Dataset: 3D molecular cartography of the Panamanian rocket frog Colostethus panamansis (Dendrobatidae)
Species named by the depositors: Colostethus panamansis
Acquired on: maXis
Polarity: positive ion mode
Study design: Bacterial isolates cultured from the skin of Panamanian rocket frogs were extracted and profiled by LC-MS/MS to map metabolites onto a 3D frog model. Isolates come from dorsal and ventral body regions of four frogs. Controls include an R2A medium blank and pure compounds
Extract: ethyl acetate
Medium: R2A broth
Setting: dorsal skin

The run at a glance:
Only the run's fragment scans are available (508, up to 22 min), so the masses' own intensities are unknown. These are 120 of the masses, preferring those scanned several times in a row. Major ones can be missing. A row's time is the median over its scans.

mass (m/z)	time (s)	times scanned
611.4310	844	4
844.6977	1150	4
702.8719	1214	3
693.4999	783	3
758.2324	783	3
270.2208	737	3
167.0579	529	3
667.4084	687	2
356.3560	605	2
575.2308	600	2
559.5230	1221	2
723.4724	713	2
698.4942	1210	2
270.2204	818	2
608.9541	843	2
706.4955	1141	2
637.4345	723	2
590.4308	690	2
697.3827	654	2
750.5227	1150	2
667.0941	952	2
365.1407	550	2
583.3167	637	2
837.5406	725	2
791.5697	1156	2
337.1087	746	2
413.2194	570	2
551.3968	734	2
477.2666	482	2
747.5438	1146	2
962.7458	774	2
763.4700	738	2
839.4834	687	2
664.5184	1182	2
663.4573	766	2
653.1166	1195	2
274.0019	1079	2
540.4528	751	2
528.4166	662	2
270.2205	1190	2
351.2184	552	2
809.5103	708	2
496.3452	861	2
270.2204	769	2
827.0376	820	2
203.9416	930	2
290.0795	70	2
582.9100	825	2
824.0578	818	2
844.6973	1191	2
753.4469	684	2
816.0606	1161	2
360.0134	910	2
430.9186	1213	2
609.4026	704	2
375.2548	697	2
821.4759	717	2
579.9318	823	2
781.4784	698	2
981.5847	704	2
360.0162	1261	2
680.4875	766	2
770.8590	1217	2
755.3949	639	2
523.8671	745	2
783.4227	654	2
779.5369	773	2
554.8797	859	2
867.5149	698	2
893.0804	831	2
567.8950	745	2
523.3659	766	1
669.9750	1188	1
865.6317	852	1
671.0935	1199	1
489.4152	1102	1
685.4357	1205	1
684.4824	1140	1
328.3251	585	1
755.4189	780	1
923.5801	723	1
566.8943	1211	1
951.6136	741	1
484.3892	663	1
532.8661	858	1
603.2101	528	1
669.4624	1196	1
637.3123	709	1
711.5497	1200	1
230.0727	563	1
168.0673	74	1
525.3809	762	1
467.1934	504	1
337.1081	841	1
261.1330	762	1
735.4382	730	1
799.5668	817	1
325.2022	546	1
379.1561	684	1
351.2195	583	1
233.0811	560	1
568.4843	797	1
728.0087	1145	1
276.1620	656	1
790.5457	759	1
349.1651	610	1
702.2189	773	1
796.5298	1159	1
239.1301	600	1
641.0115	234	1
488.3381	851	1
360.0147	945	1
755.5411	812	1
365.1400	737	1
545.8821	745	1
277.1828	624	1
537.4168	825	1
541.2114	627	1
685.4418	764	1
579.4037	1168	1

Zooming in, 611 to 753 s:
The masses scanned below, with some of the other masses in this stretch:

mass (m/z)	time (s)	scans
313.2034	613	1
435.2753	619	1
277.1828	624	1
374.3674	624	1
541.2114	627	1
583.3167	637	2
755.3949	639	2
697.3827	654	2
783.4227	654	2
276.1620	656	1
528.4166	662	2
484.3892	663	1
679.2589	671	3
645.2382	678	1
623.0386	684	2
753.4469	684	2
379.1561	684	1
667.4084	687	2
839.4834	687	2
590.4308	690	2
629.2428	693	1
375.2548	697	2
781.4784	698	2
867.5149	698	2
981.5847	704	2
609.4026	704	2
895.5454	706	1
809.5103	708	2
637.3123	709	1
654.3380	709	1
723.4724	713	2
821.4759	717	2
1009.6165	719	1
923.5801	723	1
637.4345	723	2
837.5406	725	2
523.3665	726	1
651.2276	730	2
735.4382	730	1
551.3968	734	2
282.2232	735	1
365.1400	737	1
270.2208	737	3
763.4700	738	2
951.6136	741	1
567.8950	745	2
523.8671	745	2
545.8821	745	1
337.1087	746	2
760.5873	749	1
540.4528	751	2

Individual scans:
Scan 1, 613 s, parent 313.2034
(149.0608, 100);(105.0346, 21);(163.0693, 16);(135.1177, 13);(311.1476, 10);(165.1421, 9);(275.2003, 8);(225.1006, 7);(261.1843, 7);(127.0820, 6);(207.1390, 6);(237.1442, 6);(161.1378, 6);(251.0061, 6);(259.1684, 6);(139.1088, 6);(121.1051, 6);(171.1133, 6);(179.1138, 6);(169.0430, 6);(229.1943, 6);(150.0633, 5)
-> Small ions: 135.1177 C10H15+.

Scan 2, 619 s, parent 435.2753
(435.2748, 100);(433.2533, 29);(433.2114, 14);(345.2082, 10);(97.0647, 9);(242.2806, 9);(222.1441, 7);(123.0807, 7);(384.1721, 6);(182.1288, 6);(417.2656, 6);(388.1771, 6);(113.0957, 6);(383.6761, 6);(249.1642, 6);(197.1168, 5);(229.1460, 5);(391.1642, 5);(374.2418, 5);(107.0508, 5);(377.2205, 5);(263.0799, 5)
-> Mass differences fit H2O to 417.2656.

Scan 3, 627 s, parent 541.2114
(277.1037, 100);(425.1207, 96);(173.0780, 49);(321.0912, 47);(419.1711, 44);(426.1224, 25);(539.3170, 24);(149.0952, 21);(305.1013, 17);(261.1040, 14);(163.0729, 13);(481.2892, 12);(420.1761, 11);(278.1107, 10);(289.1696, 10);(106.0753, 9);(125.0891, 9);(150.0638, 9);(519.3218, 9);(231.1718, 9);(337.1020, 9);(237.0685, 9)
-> Candidate ion formulas, none certain: C33H30N2NaO4+ 0.47.

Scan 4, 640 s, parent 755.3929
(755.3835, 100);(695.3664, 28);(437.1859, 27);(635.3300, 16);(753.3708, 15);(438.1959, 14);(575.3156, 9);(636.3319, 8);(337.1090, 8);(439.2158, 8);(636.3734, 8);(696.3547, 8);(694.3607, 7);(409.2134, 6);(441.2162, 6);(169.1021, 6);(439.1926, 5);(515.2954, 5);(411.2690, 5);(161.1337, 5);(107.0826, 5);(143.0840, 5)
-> Mass differences fit C2H4O2 to 695.3664.

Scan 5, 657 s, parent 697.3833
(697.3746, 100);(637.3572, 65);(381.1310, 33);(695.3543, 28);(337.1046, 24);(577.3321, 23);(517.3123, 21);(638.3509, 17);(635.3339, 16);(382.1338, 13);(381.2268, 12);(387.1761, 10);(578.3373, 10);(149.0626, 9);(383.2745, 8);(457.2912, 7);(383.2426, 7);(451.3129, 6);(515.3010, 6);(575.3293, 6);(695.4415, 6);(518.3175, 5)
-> Mass differences fit C2H4O2 to 637.3572.

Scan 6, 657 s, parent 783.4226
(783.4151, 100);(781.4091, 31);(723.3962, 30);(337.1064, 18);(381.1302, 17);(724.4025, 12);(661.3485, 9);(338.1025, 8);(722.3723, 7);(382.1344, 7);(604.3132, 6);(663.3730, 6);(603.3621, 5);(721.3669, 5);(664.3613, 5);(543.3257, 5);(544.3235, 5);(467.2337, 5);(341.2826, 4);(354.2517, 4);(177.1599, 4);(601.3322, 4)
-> Mass differences fit C2H4O2 to 723.3962, C6H12O6 to 603.3621.

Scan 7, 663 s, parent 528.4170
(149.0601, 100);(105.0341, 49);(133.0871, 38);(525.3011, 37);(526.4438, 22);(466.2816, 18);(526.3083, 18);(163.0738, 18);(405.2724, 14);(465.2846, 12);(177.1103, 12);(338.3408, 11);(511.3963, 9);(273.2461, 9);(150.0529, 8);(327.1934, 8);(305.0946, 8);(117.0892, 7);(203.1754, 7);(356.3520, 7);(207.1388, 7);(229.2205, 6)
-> Ion formula probably C26H58NO9+. A better scan would help confirm this.
Peaks:
207.1388 C13H19O2+
177.1103 C8H17O4+
163.0738 C10H11O2+
149.0601 C9H9O2+
133.0871 C6H13O3+
117.0892 C6H13O2+
105.0341 C7H5O+
Structure candidates for C26H54O9 [M+NH4]+, most likely first:
CCCCCCCCCCOCCOCCOCCOCCOCCOCCOCCOCCO 0.28
other 0.72

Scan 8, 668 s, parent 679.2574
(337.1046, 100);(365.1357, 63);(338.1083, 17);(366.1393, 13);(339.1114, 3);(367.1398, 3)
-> Candidate ion formulas, none certain: C33H43O15+ 0.32; C28H43N2O17+ 0.09.

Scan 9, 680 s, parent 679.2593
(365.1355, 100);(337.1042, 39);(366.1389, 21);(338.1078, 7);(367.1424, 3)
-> Candidate ion formulas, none certain: C33H43O15+ 0.44; C31H44NaO15+ 0.10.

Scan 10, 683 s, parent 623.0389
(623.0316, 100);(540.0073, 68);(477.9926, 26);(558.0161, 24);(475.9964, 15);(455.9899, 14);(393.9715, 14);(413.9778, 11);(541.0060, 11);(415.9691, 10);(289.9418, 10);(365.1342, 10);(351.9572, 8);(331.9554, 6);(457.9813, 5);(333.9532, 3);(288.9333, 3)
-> Reads as inorganic or metal-containing ion. A better scan would help confirm this.

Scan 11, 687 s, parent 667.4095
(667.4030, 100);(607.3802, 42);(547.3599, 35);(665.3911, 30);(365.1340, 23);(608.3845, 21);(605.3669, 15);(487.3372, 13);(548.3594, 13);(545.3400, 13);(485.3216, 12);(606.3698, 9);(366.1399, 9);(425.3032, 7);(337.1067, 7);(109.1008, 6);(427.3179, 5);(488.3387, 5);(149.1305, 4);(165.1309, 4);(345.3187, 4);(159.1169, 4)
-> No confident match or formula.

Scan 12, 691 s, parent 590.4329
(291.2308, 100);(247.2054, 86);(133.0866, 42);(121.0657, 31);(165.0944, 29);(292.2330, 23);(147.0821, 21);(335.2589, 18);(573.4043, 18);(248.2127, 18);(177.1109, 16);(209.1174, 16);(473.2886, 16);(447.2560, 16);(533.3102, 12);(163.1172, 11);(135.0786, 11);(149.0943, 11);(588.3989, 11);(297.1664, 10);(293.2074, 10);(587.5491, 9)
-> Tentatively CCCCCCCCCc1ccc(OCCOCCOCCOCCOCCOCCOCCOCCO)cc1 (C31H56O9, [M+NH4]+). A better scan would help confirm this.
Peaks:
573.4043 C31H57O9+ (NH3 lost)
447.2560 C22H39O9+
291.2308 C19H31O2+
247.2054 C17H27O+
209.1174 C12H17O3+
149.0943 C10H13O+
147.0821 C10H11O+
135.0786 C9H11O+
121.0657 C8H9O+
Structure candidates for C31H56O9 [M+NH4]+, most likely first:
CCCCCCCCCc1ccc(OCCOCCOCCOCCOCCOCCOCCOCCO)cc1 0.60
other 0.40

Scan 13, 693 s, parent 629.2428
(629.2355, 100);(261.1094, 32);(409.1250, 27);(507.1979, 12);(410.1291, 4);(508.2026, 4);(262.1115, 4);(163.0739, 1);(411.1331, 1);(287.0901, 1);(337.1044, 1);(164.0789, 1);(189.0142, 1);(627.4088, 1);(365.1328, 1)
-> Ion formula probably C34H38NaO10+.

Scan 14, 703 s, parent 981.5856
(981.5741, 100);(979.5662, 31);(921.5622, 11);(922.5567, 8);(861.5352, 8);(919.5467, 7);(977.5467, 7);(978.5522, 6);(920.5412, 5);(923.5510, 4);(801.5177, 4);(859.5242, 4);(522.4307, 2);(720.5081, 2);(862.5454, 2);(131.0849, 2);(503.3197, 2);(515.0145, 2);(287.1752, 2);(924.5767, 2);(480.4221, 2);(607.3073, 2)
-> Mass differences fit C2H4O2 to 921.5622, C6H12O6 to 801.5177.

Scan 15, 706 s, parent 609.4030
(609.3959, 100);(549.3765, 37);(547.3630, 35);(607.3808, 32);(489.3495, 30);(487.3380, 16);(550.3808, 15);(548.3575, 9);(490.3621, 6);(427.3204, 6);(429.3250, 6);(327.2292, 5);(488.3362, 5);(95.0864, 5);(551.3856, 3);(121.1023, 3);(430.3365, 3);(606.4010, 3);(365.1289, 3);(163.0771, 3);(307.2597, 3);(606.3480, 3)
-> Ion formula probably C32H58NaO9+.
Peaks:
609.3959 C32H58NaO9+ (precursor)
549.3765 C30H54NaO7+ (C2H4O2 lost)
489.3495 C28H50NaO5+
429.3250 C24H45O6+
427.3204 C26H44NaO3+
163.0771 C10H11O2+
121.1023 C9H13+
95.0864 C7H11+

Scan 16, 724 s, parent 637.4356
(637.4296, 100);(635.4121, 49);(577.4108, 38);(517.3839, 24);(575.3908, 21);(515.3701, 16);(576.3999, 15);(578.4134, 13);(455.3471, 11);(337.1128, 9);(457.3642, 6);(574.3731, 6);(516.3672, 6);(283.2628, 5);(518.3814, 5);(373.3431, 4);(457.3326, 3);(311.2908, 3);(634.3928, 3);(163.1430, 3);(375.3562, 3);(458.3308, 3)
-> Ion formula probably C34H62NaO9+.
Peaks:
637.4296 C34H62NaO9+ (precursor)
457.3642 C28H50NaO3+
457.3326 C27H46NaO4+
455.3471 C28H48NaO3+
375.3562 C24H48NaO+
311.2908 C20H39O2+
283.2628 C18H35O2+

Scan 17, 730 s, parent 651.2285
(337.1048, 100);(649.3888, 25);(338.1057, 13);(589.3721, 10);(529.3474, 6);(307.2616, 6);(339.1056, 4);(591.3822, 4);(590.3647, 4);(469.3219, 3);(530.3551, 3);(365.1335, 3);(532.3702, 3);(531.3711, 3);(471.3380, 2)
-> Not annotated.

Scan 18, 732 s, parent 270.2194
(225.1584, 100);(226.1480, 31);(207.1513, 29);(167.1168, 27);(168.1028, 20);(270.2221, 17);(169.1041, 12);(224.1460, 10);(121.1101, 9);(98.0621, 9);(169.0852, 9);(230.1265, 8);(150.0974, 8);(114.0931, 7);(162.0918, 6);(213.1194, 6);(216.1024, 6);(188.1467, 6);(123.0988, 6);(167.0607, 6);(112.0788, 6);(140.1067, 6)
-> Likely formula C14H27N3O2 ([M+H]+, ion C14H28N3O2+). A better scan would help confirm this.
Peaks:
225.1584 C12H21N2O2+ (C2H7N lost)
207.1513 C12H19N2O+
168.1028 C9H14NO2+
167.1168 C9H15N2O+
140.1067 C8H14NO+
114.0931 C6H12NO+

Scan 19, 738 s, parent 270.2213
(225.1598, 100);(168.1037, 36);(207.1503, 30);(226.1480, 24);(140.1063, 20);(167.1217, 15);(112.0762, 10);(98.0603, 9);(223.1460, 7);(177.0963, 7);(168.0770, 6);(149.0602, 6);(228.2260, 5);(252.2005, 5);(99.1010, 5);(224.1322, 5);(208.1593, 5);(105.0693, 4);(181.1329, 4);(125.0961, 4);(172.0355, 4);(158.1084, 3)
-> Likely formula C14H27N3O2 ([M+H]+, ion C14H28N3O2+).
Peaks:
225.1598 C12H21N2O2+ (C2H7N lost)
207.1503 C12H19N2O+
181.1329 C10H17N2O+ (C4H11NO lost)
168.1037 C9H14NO2+
140.1063 C8H14NO+
125.0961 C8H13O+
112.0762 C6H10NO+
105.0693 C8H9+
98.0603 C5H8NO+

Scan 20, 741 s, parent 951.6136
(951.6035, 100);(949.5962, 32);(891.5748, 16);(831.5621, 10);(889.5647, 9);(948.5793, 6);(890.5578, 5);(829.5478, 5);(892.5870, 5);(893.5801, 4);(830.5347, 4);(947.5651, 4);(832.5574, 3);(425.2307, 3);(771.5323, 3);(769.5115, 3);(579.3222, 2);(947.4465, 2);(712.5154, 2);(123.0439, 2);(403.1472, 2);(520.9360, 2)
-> No confident match or formula.

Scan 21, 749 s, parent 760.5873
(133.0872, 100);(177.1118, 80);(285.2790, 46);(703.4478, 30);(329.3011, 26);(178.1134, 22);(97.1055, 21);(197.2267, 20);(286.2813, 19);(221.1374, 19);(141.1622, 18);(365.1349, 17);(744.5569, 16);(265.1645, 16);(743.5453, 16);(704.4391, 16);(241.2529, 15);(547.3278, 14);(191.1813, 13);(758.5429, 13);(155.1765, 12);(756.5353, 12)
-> Ion formula probably C38H82NO13+. A better scan would help confirm this.
Peaks:
743.5453 C38H79O13+ (NH3 lost)
547.3278 C24H51O13+
285.2790 C18H37O2+
265.1645 C12H25O6+
241.2529 C16H33O+
221.1374 C10H21O5+
197.2267 C14H29+
191.1813 C14H23+
177.1118 C8H17O4+
141.1622 C10H21+
133.0872 C6H13O3+
Structure candidates for C38H78O13 [M+NH4]+, most likely first:
CCCCCCCCCCCCCCOCCOCCOCCOCCOCCOCCOCCOCCOCCOCCOCCOCCO 0.24
other 0.76

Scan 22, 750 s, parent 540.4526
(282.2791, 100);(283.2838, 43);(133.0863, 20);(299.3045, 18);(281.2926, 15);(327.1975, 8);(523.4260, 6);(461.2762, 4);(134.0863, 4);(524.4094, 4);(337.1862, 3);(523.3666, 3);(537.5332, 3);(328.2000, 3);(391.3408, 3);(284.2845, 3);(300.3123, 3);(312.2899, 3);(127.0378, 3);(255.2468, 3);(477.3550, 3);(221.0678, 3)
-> Candidate ion formulas, none certain: C34H58N3O2+ 0.75. If right, neutral C34H57N3O2, [M+H]+. Under C34H58N3O2+: fragments: 523.4260 C34H55N2O2+, 299.3045 C18H39N2O+, 282.2791 C18H36NO+, 281.2926 C18H37N2+.

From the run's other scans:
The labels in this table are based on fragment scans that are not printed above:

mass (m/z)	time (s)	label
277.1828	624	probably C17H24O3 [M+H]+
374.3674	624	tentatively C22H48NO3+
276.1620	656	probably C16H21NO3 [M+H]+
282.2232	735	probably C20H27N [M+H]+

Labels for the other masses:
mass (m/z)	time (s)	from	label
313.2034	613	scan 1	unknown
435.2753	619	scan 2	unknown
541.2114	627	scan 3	unknown
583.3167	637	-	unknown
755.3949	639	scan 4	unknown
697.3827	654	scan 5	unknown
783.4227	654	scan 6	unknown
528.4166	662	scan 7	tentatively C26H58NO9+
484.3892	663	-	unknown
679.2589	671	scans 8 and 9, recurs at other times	unknown (perhaps background, or a peak's tail)
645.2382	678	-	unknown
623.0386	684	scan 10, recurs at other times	probably an inorganic or metal-containing ion (perhaps background, or a peak's tail)
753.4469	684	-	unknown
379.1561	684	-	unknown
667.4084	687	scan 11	unknown
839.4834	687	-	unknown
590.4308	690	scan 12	tentatively CCCCCCCCCc1ccc(OCCOCCOCCOCCOCCOCCOCCOCCO)cc1, C31H56O9 [M+NH4]+, usually a lab contaminant
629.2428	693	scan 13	tentatively C34H38NaO10+
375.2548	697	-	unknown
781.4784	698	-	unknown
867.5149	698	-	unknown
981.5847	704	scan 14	unknown
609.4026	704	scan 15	tentatively C32H58NaO9+
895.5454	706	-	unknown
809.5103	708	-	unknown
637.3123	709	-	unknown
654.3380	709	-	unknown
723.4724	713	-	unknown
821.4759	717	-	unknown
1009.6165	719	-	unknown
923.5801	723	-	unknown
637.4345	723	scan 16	tentatively C34H62NaO9+
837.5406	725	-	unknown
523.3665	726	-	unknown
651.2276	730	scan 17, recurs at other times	unknown (perhaps background, or a peak's tail)
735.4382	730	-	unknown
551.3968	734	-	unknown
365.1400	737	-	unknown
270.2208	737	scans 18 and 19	probably C14H27N3O2 [M+H]+
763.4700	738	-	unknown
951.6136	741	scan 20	unknown
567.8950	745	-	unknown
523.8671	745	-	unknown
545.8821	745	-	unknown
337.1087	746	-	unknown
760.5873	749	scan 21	tentatively C38H82NO13+
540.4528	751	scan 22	unknown